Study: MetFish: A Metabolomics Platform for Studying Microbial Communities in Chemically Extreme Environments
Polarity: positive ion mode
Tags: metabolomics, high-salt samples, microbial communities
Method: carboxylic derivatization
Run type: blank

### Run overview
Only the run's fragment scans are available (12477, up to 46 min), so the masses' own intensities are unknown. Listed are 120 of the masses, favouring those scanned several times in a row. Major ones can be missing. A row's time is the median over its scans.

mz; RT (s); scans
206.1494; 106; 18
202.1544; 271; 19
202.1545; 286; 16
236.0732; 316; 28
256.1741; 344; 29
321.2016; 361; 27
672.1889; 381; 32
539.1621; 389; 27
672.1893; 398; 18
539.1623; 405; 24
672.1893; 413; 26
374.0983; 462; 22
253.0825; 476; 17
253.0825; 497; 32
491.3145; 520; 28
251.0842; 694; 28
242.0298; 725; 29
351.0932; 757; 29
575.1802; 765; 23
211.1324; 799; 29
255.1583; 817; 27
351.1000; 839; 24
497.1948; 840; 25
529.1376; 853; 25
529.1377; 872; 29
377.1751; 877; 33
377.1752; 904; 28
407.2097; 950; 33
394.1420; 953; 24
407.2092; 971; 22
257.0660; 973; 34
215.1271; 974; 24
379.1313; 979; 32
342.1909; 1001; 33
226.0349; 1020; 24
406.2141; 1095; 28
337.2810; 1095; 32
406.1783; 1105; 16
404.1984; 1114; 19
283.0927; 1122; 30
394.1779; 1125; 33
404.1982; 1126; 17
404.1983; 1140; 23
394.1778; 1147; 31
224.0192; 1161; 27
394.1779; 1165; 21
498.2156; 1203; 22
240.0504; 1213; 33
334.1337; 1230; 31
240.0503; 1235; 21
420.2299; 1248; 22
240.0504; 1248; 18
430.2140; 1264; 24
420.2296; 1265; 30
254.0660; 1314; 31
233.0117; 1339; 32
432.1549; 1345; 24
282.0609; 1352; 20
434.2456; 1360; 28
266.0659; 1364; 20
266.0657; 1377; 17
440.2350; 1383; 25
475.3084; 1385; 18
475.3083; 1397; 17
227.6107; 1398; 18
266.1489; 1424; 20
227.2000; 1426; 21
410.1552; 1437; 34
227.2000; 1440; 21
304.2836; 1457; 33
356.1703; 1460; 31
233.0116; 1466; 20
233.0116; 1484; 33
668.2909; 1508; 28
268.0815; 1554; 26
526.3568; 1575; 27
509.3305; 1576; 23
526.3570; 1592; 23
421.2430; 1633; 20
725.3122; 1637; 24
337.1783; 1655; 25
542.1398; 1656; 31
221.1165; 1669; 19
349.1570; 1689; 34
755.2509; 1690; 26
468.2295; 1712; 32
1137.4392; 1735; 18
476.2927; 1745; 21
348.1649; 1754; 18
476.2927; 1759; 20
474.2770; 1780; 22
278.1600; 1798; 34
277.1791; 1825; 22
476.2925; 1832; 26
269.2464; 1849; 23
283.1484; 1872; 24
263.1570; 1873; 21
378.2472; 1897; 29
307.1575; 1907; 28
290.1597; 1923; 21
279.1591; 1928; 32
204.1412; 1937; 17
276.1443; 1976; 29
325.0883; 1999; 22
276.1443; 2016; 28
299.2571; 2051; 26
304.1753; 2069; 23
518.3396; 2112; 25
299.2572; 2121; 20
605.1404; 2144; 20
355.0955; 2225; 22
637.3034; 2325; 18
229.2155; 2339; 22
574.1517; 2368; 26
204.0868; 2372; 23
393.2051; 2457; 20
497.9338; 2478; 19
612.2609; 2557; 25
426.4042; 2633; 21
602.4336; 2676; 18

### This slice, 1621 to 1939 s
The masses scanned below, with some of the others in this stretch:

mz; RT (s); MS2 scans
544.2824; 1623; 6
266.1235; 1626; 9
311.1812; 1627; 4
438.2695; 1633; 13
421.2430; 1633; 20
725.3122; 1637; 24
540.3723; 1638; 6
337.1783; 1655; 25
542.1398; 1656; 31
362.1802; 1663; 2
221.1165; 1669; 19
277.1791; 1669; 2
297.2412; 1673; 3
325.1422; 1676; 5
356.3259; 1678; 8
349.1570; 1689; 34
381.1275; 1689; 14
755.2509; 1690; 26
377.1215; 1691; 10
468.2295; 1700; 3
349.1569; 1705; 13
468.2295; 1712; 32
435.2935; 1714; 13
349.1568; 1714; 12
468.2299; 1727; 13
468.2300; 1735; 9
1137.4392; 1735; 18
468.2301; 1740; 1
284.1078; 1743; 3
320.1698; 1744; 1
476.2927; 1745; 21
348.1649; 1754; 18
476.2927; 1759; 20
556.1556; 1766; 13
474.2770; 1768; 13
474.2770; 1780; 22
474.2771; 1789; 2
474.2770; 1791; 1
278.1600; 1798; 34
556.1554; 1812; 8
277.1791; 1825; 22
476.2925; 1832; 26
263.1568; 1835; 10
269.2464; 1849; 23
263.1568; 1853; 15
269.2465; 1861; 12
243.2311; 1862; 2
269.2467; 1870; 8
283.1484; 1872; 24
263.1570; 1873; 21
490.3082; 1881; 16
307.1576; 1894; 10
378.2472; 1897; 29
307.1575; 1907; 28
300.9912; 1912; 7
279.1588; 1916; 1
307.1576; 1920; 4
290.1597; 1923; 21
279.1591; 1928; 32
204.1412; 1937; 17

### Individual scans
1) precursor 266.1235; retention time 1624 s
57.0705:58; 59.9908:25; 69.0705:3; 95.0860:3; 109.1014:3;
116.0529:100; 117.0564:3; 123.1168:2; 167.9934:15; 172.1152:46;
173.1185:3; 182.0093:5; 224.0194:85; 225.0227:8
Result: Ion C11H24NO2S2+, likely [M+H]+ of C11H23NO2S2; structure open. (p = 0.79).
Chance of each structure for C11H23NO2S2 [M+H]+:
  CCCCN(CCCC)C(=S)S(=O)(=O)CC (in silico): 0.19
  other: 0.81
Peaks:
  57.0705 C4H9+
  59.9908 CH2NS+
  116.0529 C5H10NS+
  172.1152 C9H18NS+ (loss of C2H6O2S)

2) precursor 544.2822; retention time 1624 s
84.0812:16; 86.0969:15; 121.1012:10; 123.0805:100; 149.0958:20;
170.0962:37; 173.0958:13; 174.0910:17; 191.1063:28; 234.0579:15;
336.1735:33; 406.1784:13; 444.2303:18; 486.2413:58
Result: Best ion formula, uncertain: C29H42N3O5S+. (p = 0.50).
Peaks:
  84.0812 C5H10N+
  86.0969 C5H12N+
  121.1012 C9H13+
  123.0805 C8H11O+
  149.0958 C10H13O+
  170.0962 C12H12N+
  173.0958 C12H13O+
  174.0910 C11H12NO+
  191.1063 C12H15O2+
  234.0579 C12H12NO2S+
  336.1735 C17H26N3O2S+
  406.1784 C20H28N3O4S+
  444.2303 C24H34N3O3S+
  486.2413 C26H36N3O4S+ (loss of C3H6O)

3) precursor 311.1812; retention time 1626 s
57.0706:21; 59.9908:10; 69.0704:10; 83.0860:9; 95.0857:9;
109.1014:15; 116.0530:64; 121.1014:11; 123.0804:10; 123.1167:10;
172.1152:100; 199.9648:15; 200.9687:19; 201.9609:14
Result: By mass alone: 123.1167 C9H15+, 121.1014 C9H13+, 109.1014 C8H13+, 95.0857 C7H11+, 83.0860 C6H11+, 69.0704 C5H9+.

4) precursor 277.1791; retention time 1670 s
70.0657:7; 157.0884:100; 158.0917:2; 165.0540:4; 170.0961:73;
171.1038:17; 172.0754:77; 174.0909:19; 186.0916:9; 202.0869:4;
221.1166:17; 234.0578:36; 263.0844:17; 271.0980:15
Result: Best ion formula, uncertain: C17H25O3+. A better scan would help confirm this. Some main peaks are unassigned, so the spectrum may be mixed.

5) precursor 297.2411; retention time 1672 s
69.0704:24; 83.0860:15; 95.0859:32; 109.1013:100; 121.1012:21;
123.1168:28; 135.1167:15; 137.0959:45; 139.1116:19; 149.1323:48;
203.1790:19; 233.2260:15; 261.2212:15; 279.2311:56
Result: The ion is C18H33O3+. (p = 1.00).
Peaks:
  69.0704 C5H9+
  83.0860 C6H11+
  95.0859 C7H11+
  109.1013 C8H13+
  121.1012 C9H13+
  123.1168 C9H15+
  135.1167 C10H15+
  137.0959 C9H13O+
  139.1116 C9H15O+
  149.1323 C11H17+
  203.1790 C15H23+
  233.2260 C17H29+ (loss of CH2O2 + H2O)
  261.2212 C18H29O+ (loss of 2 H2O)
  279.2311 C18H31O2+ (loss of H2O)

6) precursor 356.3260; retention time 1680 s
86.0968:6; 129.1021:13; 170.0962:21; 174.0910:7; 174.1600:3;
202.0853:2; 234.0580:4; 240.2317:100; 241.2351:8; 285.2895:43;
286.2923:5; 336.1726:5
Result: Candidate ion formulas, none certain: C20H42N3O2+, score 0.80. The first would be C20H41N3O2 as [M+H]+. Assuming C20H42N3O2+: assigned product ions: 285.2895 C17H37N2O+, 240.2317 C15H30NO+, 129.1021 C6H13N2O+, 86.0968 C5H12N+.

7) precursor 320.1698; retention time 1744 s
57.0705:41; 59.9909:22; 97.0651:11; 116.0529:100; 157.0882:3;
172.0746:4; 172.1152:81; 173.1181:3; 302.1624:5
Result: Ion C15H30NO2S2+, likely [M+H]+ of C15H29NO2S2; structure open. (p = 0.95).
Peaks:
  57.0705 C4H9+
  59.9909 CH2NS+
  97.0651 C6H9O+
  116.0529 C5H10NS+
  172.1152 C9H18NS+

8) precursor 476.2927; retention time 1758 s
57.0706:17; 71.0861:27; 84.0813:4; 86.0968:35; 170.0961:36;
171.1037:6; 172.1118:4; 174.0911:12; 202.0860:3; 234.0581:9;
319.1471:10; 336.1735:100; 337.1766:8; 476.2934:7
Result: Ion C26H42N3O3S+, likely [M+H]+ of C26H41N3O3S; structure open. (p = 0.97). Likely class: Naphthalenes.
Peaks:
  57.0706 C4H9+
  71.0861 C5H11+
  86.0968 C5H12N+
  170.0961 C12H12N+
  174.0911 C11H12NO+
  234.0581 C12H12NO2S+
  319.1471 C17H23N2O2S+
  336.1735 C17H26N3O2S+
  476.2934 C26H42N3O3S+ (precursor)

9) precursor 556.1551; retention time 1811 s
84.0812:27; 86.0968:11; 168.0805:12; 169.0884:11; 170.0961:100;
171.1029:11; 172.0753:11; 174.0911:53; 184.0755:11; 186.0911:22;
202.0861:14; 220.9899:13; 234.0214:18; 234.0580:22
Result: Best ion formula, uncertain: C27H30N3O6S2+. (p = 0.81).
Peaks:
  84.0812 C5H10N+
  86.0968 C5H12N+
  169.0884 C12H11N+•
  170.0961 C12H12N+
  172.0753 C11H10NO+
  174.0911 C11H12NO+
  186.0911 C12H12NO+
  202.0861 C12H12NO2+
  234.0580 C12H12NO2S+

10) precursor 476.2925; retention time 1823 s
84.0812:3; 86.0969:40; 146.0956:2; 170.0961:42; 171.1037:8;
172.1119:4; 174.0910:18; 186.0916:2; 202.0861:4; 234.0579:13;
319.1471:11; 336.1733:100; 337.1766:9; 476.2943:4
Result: Ion C26H42N3O3S+, likely [M+H]+ of C26H41N3O3S; structure open. (p = 0.96).
Peaks:
  86.0969 C5H12N+
  170.0961 C12H12N+
  172.1119 C12H14N+
  174.0910 C11H12NO+
  234.0579 C12H12NO2S+
  319.1471 C17H23N2O2S+
  336.1733 C17H26N3O2S+
  476.2943 C26H42N3O3S+ (precursor)

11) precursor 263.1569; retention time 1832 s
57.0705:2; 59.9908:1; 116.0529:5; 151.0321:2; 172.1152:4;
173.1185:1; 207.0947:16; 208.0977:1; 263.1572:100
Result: Best ion formula, uncertain: C15H23N2S+. (p = 0.85).
Peaks:
  57.0705 C4H9+
  59.9908 CH2NS+
  116.0529 C5H10NS+
  151.0321 C7H7N2S+
  172.1152 C9H18NS+ (loss of C6H5N)
  207.0947 C11H15N2S+ (loss of C4H8)
  263.1572 C15H23N2S+ (precursor)

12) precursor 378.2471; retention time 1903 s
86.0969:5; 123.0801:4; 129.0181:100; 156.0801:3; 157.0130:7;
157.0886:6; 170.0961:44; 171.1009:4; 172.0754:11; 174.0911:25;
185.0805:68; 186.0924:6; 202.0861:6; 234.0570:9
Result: The ion is C18H36NO7+. (p = 1.00). Likely class: Carboxylic acids and derivatives.
Peaks:
  123.0801 C8H11O+
  129.0181 C5H5O4+
  157.0130 C6H5O5+
  170.0961 C12H12N+
  172.0754 C11H10NO+
  174.0911 C11H12NO+
  185.0805 C9H13O4+
  202.0861 C12H12NO2+

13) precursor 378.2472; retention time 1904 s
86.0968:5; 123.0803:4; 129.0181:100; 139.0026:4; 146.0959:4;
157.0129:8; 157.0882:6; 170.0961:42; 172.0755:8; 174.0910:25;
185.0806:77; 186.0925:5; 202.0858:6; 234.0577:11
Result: The ion is C18H36NO7+. (p = 1.00).
Peaks:
  129.0181 C5H5O4+
  157.0129 C6H5O5+
  170.0961 C12H12N+
  172.0755 C11H10NO+
  174.0910 C11H12NO+
  185.0806 C9H13O4+
  202.0858 C12H12NO2+

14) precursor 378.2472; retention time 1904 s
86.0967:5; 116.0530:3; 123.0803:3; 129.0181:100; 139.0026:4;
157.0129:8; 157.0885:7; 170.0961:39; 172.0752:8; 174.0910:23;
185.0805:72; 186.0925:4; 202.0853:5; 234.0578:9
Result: The ion is C18H36NO7+. (p = 1.00).
Peaks:
  129.0181 C5H5O4+
  157.0129 C6H5O5+
  170.0961 C12H12N+
  172.0752 C11H10NO+
  174.0910 C11H12NO+
  185.0805 C9H13O4+
  202.0853 C12H12NO2+

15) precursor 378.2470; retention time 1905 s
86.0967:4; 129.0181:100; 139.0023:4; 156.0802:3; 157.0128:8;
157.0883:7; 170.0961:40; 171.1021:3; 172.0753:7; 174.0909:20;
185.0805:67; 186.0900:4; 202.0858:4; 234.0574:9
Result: The ion is C18H36NO7+. (p = 1.00). Likely class: Carboxylic acids and derivatives.
Peaks:
  129.0181 C5H5O4+
  157.0128 C6H5O5+
  170.0961 C12H12N+
  172.0753 C11H10NO+
  174.0909 C11H12NO+
  185.0805 C9H13O4+
  202.0858 C12H12NO2+

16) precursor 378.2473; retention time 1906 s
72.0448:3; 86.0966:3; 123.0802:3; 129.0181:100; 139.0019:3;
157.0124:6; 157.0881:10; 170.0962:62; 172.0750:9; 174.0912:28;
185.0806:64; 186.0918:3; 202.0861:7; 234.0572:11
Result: The ion is C18H36NO7+. (p = 1.00).
Peaks:
  129.0181 C5H5O4+
  157.0124 C6H5O5+
  157.0881 C11H11N+•
  170.0962 C12H12N+
  172.0750 C11H10NO+
  174.0912 C11H12NO+
  185.0806 C9H13O4+
  202.0861 C12H12NO2+

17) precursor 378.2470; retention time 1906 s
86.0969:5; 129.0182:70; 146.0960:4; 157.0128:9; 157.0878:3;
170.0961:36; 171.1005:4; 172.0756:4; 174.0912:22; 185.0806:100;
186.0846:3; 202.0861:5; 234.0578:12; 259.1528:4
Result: The ion is C18H36NO7+. (p = 1.00).
Peaks:
  129.0182 C5H5O4+
  157.0128 C6H5O5+
  170.0961 C12H12N+
  172.0756 C11H10NO+
  174.0912 C11H12NO+
  185.0806 C9H13O4+
  202.0861 C12H12NO2+

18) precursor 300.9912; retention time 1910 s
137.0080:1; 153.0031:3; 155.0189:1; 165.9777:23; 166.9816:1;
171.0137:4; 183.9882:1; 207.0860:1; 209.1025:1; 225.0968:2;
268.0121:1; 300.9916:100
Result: Ion C14H9N2S3+, likely [M+H]+ of C14H8N2S3; structure open. (p = 0.96).
Chance of each structure for C14H8N2S3 [M+H]+:
  2-(1,3-benzothiazol-2-ylsulfanyl)-1,3-benzothiazole, c1ccc2sc(Sc3nc4ccccc4s3)nc2c1: 0.18
  1-isothiocyanato-4-(4-isothiocyanatophenyl)sulfanylbenzene, S=C=Nc1ccc(Sc2ccc(N=C=S)cc2)cc1: 0.15
  1-isothiocyanato-2-(2-isothiocyanatophenyl)sulfanylbenzene, S=C=Nc1ccccc1Sc1ccccc1N=C=S: 0.03
  other: 0.64
Peaks:
  165.9777 C7H4NS2+
  300.9916 C14H9N2S3+ (precursor)

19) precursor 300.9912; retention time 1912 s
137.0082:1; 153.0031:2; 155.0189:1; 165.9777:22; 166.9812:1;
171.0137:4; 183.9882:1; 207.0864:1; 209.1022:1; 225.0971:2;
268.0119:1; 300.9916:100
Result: Ion C14H9N2S3+, likely [M+H]+ of C14H8N2S3; structure open. (p = 0.96).
Chance of each structure for C14H8N2S3 [M+H]+:
  2-(1,3-benzothiazol-2-ylsulfanyl)-1,3-benzothiazole, c1ccc2sc(Sc3nc4ccccc4s3)nc2c1: 0.18
  1-isothiocyanato-4-(4-isothiocyanatophenyl)sulfanylbenzene, S=C=Nc1ccc(Sc2ccc(N=C=S)cc2)cc1: 0.15
  1-isothiocyanato-2-(2-isothiocyanatophenyl)sulfanylbenzene, S=C=Nc1ccccc1Sc1ccccc1N=C=S: 0.03
  other: 0.64
Peaks:
  165.9777 C7H4NS2+
  300.9916 C14H9N2S3+ (precursor)

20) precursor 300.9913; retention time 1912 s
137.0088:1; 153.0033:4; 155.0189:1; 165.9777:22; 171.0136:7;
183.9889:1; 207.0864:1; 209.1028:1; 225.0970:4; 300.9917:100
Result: Ion C14H9N2S3+, likely [M+H]+ of C14H8N2S3; structure open. (p = 0.96).
Chance of each structure for C14H8N2S3 [M+H]+:
  2-(1,3-benzothiazol-2-ylsulfanyl)-1,3-benzothiazole, c1ccc2sc(Sc3nc4ccccc4s3)nc2c1: 0.18
  1-isothiocyanato-4-(4-isothiocyanatophenyl)sulfanylbenzene, S=C=Nc1ccc(Sc2ccc(N=C=S)cc2)cc1: 0.15
  1-isothiocyanato-2-(2-isothiocyanatophenyl)sulfanylbenzene, S=C=Nc1ccccc1Sc1ccccc1N=C=S: 0.03
  other: 0.64
Peaks:
  165.9777 C7H4NS2+
  300.9917 C14H9N2S3+ (precursor)

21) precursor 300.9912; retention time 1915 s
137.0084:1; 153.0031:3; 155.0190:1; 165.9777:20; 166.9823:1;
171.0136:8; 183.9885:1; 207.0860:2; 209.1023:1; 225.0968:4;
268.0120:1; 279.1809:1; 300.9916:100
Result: Ion C14H9N2S3+, likely [M+H]+ of C14H8N2S3; structure open. (p = 0.96).
Chance of each structure for C14H8N2S3 [M+H]+:
  2-(1,3-benzothiazol-2-ylsulfanyl)-1,3-benzothiazole, c1ccc2sc(Sc3nc4ccccc4s3)nc2c1: 0.18
  1-isothiocyanato-4-(4-isothiocyanatophenyl)sulfanylbenzene, S=C=Nc1ccc(Sc2ccc(N=C=S)cc2)cc1: 0.15
  1-isothiocyanato-2-(2-isothiocyanatophenyl)sulfanylbenzene, S=C=Nc1ccccc1Sc1ccccc1N=C=S: 0.03
  other: 0.64
Peaks:
  165.9777 C7H4NS2+
  300.9916 C14H9N2S3+ (precursor)

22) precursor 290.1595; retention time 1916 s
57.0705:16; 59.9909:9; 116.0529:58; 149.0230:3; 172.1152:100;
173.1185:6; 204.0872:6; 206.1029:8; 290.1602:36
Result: Ion C14H28NOS2+, likely [M+H]+ of C14H27NOS2; structure open. (p = 0.74).
Peaks:
  57.0705 C4H9+
  59.9909 CH2NS+
  116.0529 C5H10NS+
  172.1152 C9H18NS+
  204.0872 C9H18NS2+ (loss of C5H10O)
  206.1029 C9H20NS2+ (loss of C5H8O)
  290.1602 C14H28NOS2+ (precursor)

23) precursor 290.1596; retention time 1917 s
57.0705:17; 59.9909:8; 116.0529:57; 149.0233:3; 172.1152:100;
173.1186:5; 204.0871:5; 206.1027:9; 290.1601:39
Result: Ion C14H28NOS2+, likely [M+H]+ of C14H27NOS2; structure open. (p = 0.74).
Peaks:
  57.0705 C4H9+
  59.9909 CH2NS+
  116.0529 C5H10NS+
  172.1152 C9H18NS+
  204.0871 C9H18NS2+ (loss of C5H10O)
  206.1027 C9H20NS2+ (loss of C5H8O)
  290.1601 C14H28NOS2+ (precursor)

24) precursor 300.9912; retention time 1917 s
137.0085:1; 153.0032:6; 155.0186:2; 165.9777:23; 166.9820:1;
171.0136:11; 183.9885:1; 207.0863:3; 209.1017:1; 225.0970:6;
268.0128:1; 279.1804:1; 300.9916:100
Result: Ion C14H9N2S3+, likely [M+H]+ of C14H8N2S3; structure open. (p = 0.96).
Chance of each structure for C14H8N2S3 [M+H]+:
  2-(1,3-benzothiazol-2-ylsulfanyl)-1,3-benzothiazole, c1ccc2sc(Sc3nc4ccccc4s3)nc2c1: 0.18
  1-isothiocyanato-4-(4-isothiocyanatophenyl)sulfanylbenzene, S=C=Nc1ccc(Sc2ccc(N=C=S)cc2)cc1: 0.15
  1-isothiocyanato-2-(2-isothiocyanatophenyl)sulfanylbenzene, S=C=Nc1ccccc1Sc1ccccc1N=C=S: 0.03
  other: 0.64
Peaks:
  165.9777 C7H4NS2+
  300.9916 C14H9N2S3+ (precursor)

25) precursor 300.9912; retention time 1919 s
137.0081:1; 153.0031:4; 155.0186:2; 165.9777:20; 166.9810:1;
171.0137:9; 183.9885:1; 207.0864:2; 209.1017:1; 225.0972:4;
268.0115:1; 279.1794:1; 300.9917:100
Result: Ion C14H9N2S3+, likely [M+H]+ of C14H8N2S3; structure open. (p = 0.96).
Chance of each structure for C14H8N2S3 [M+H]+:
  2-(1,3-benzothiazol-2-ylsulfanyl)-1,3-benzothiazole, c1ccc2sc(Sc3nc4ccccc4s3)nc2c1: 0.18
  1-isothiocyanato-4-(4-isothiocyanatophenyl)sulfanylbenzene, S=C=Nc1ccc(Sc2ccc(N=C=S)cc2)cc1: 0.15
  1-isothiocyanato-2-(2-isothiocyanatophenyl)sulfanylbenzene, S=C=Nc1ccccc1Sc1ccccc1N=C=S: 0.03
  other: 0.64
Peaks:
  165.9777 C7H4NS2+
  300.9917 C14H9N2S3+ (precursor)

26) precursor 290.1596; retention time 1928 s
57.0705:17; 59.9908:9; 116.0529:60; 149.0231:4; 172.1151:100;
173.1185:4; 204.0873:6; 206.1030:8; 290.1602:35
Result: Ion C14H28NOS2+, likely [M+H]+ of C14H27NOS2; structure open. (p = 0.74).
Peaks:
  57.0705 C4H9+
  59.9908 CH2NS+
  116.0529 C5H10NS+
  172.1151 C9H18NS+
  204.0873 C9H18NS2+ (loss of C5H10O)
  206.1030 C9H20NS2+ (loss of C5H8O)
  290.1602 C14H28NOS2+ (precursor)

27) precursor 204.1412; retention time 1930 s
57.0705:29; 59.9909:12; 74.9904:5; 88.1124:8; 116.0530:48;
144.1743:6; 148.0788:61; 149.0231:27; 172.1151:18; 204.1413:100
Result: Ion C10H22NOS+, likely [M+H]+ of C10H21NOS; structure open. (p = 0.99).
Chance of each structure for C10H21NOS [M+H]+:
  O-methyl N,N-dibutylcarbamothioate, CCCCN(CCCC)C(=S)OC: 0.53
  other: 0.47
Peaks:
  57.0705 C4H9+
  59.9909 CH2NS+
  74.9904 C2H3OS+
  88.1124 C5H14N+
  116.0530 C5H10NS+ (loss of C5H12O)
  144.1743 C9H22N+ (loss of COS)
  148.0788 C6H14NOS+ (loss of C4H8)
  172.1151 C9H18NS+ (loss of CH4O)
  204.1413 C10H22NOS+ (precursor)

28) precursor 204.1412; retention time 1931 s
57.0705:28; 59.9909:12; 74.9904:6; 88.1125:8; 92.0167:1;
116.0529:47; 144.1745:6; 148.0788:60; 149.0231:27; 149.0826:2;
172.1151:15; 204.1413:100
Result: Ion C10H22NOS+, likely [M+H]+ of C10H21NOS; structure open. (p = 0.99).
Chance of each structure for C10H21NOS [M+H]+:
  O-methyl N,N-dibutylcarbamothioate, CCCCN(CCCC)C(=S)OC: 0.53
  other: 0.47
Peaks:
  57.0705 C4H9+
  59.9909 CH2NS+
  74.9904 C2H3OS+
  88.1125 C5H14N+
  116.0529 C5H10NS+ (loss of C5H12O)
  144.1745 C9H22N+ (loss of COS)
  148.0788 C6H14NOS+ (loss of C4H8)
  172.1151 C9H18NS+ (loss of CH4O)
  204.1413 C10H22NOS+ (precursor)

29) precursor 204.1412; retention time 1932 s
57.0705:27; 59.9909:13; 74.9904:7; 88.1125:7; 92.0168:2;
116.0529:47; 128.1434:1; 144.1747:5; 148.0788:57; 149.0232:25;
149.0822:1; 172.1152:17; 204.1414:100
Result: Ion C10H22NOS+, likely [M+H]+ of C10H21NOS; structure open. (p = 0.99).
Chance of each structure for C10H21NOS [M+H]+:
  O-methyl N,N-dibutylcarbamothioate, CCCCN(CCCC)C(=S)OC: 0.53
  other: 0.47
Peaks:
  57.0705 C4H9+
  59.9909 CH2NS+
  74.9904 C2H3OS+
  88.1125 C5H14N+
  116.0529 C5H10NS+ (loss of C5H12O)
  144.1747 C9H22N+ (loss of COS)
  148.0788 C6H14NOS+ (loss of C4H8)
  172.1152 C9H18NS+ (loss of CH4O)
  204.1414 C10H22NOS+ (precursor)

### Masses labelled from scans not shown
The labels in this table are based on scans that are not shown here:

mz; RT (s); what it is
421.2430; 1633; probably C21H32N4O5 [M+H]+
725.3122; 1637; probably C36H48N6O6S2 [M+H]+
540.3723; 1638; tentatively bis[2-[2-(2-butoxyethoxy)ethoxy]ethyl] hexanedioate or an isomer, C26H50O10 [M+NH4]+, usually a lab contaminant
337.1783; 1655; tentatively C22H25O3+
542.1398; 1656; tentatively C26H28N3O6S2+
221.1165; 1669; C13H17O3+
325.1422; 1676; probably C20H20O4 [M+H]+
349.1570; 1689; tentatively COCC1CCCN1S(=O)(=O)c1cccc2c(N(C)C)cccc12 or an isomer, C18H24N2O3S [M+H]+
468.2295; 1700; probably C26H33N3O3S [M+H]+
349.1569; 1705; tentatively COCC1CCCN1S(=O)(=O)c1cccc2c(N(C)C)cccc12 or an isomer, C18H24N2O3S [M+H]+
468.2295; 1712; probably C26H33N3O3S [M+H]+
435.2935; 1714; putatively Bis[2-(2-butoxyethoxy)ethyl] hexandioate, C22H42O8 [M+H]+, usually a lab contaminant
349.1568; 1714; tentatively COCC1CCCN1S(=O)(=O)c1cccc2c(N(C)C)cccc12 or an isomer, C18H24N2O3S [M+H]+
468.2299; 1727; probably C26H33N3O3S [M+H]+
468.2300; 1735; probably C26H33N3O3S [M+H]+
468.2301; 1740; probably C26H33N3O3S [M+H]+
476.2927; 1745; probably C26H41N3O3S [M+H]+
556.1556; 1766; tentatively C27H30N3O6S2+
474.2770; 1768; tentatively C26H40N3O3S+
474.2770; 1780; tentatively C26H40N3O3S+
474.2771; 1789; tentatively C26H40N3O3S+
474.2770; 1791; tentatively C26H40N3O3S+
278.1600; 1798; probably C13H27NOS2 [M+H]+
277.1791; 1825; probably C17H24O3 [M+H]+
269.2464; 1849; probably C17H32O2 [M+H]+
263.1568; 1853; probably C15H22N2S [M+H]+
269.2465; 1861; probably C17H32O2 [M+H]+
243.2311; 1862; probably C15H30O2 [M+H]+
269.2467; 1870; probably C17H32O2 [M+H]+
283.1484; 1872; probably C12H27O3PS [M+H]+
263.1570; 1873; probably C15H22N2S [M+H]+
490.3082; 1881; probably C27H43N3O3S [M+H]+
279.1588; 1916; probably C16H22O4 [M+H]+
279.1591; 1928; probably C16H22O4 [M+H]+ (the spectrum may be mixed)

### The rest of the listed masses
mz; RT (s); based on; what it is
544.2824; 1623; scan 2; tentatively C29H42N3O5S+
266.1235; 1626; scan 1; probably C11H23NO2S2 [M+H]+
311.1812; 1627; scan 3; no label
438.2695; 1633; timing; probably [M+NH4]+ of the molecule that gives 421.2430 (C21H32N4O5)
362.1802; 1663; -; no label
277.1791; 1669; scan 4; tentatively C17H25O3+ (the spectrum may be mixed)
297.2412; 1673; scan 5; C18H33O3+
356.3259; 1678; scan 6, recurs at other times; no label (perhaps background, or a peak's tail)
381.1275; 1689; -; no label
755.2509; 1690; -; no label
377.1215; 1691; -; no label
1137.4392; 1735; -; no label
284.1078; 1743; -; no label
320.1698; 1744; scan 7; probably C15H29NO2S2 [M+H]+
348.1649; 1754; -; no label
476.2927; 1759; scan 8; probably C26H41N3O3S [M+H]+
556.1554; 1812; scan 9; tentatively C27H30N3O6S2+
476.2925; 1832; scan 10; probably C26H41N3O3S [M+H]+
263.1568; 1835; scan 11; tentatively C15H23N2S+
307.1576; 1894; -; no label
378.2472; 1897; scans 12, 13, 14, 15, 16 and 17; C18H36NO7+
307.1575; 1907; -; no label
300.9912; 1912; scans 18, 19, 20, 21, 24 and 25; probably C14H8N2S3 [M+H]+
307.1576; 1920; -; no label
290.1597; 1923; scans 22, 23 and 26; probably C14H27NOS2 [M+H]+
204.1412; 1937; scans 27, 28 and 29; probably C10H21NOS [M+H]+

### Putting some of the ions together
- At 1633 s, 2 masses probably come from one molecule, C21H32N4O5: 421.2430 [M+H]+ and 438.2695 [M+NH4]+.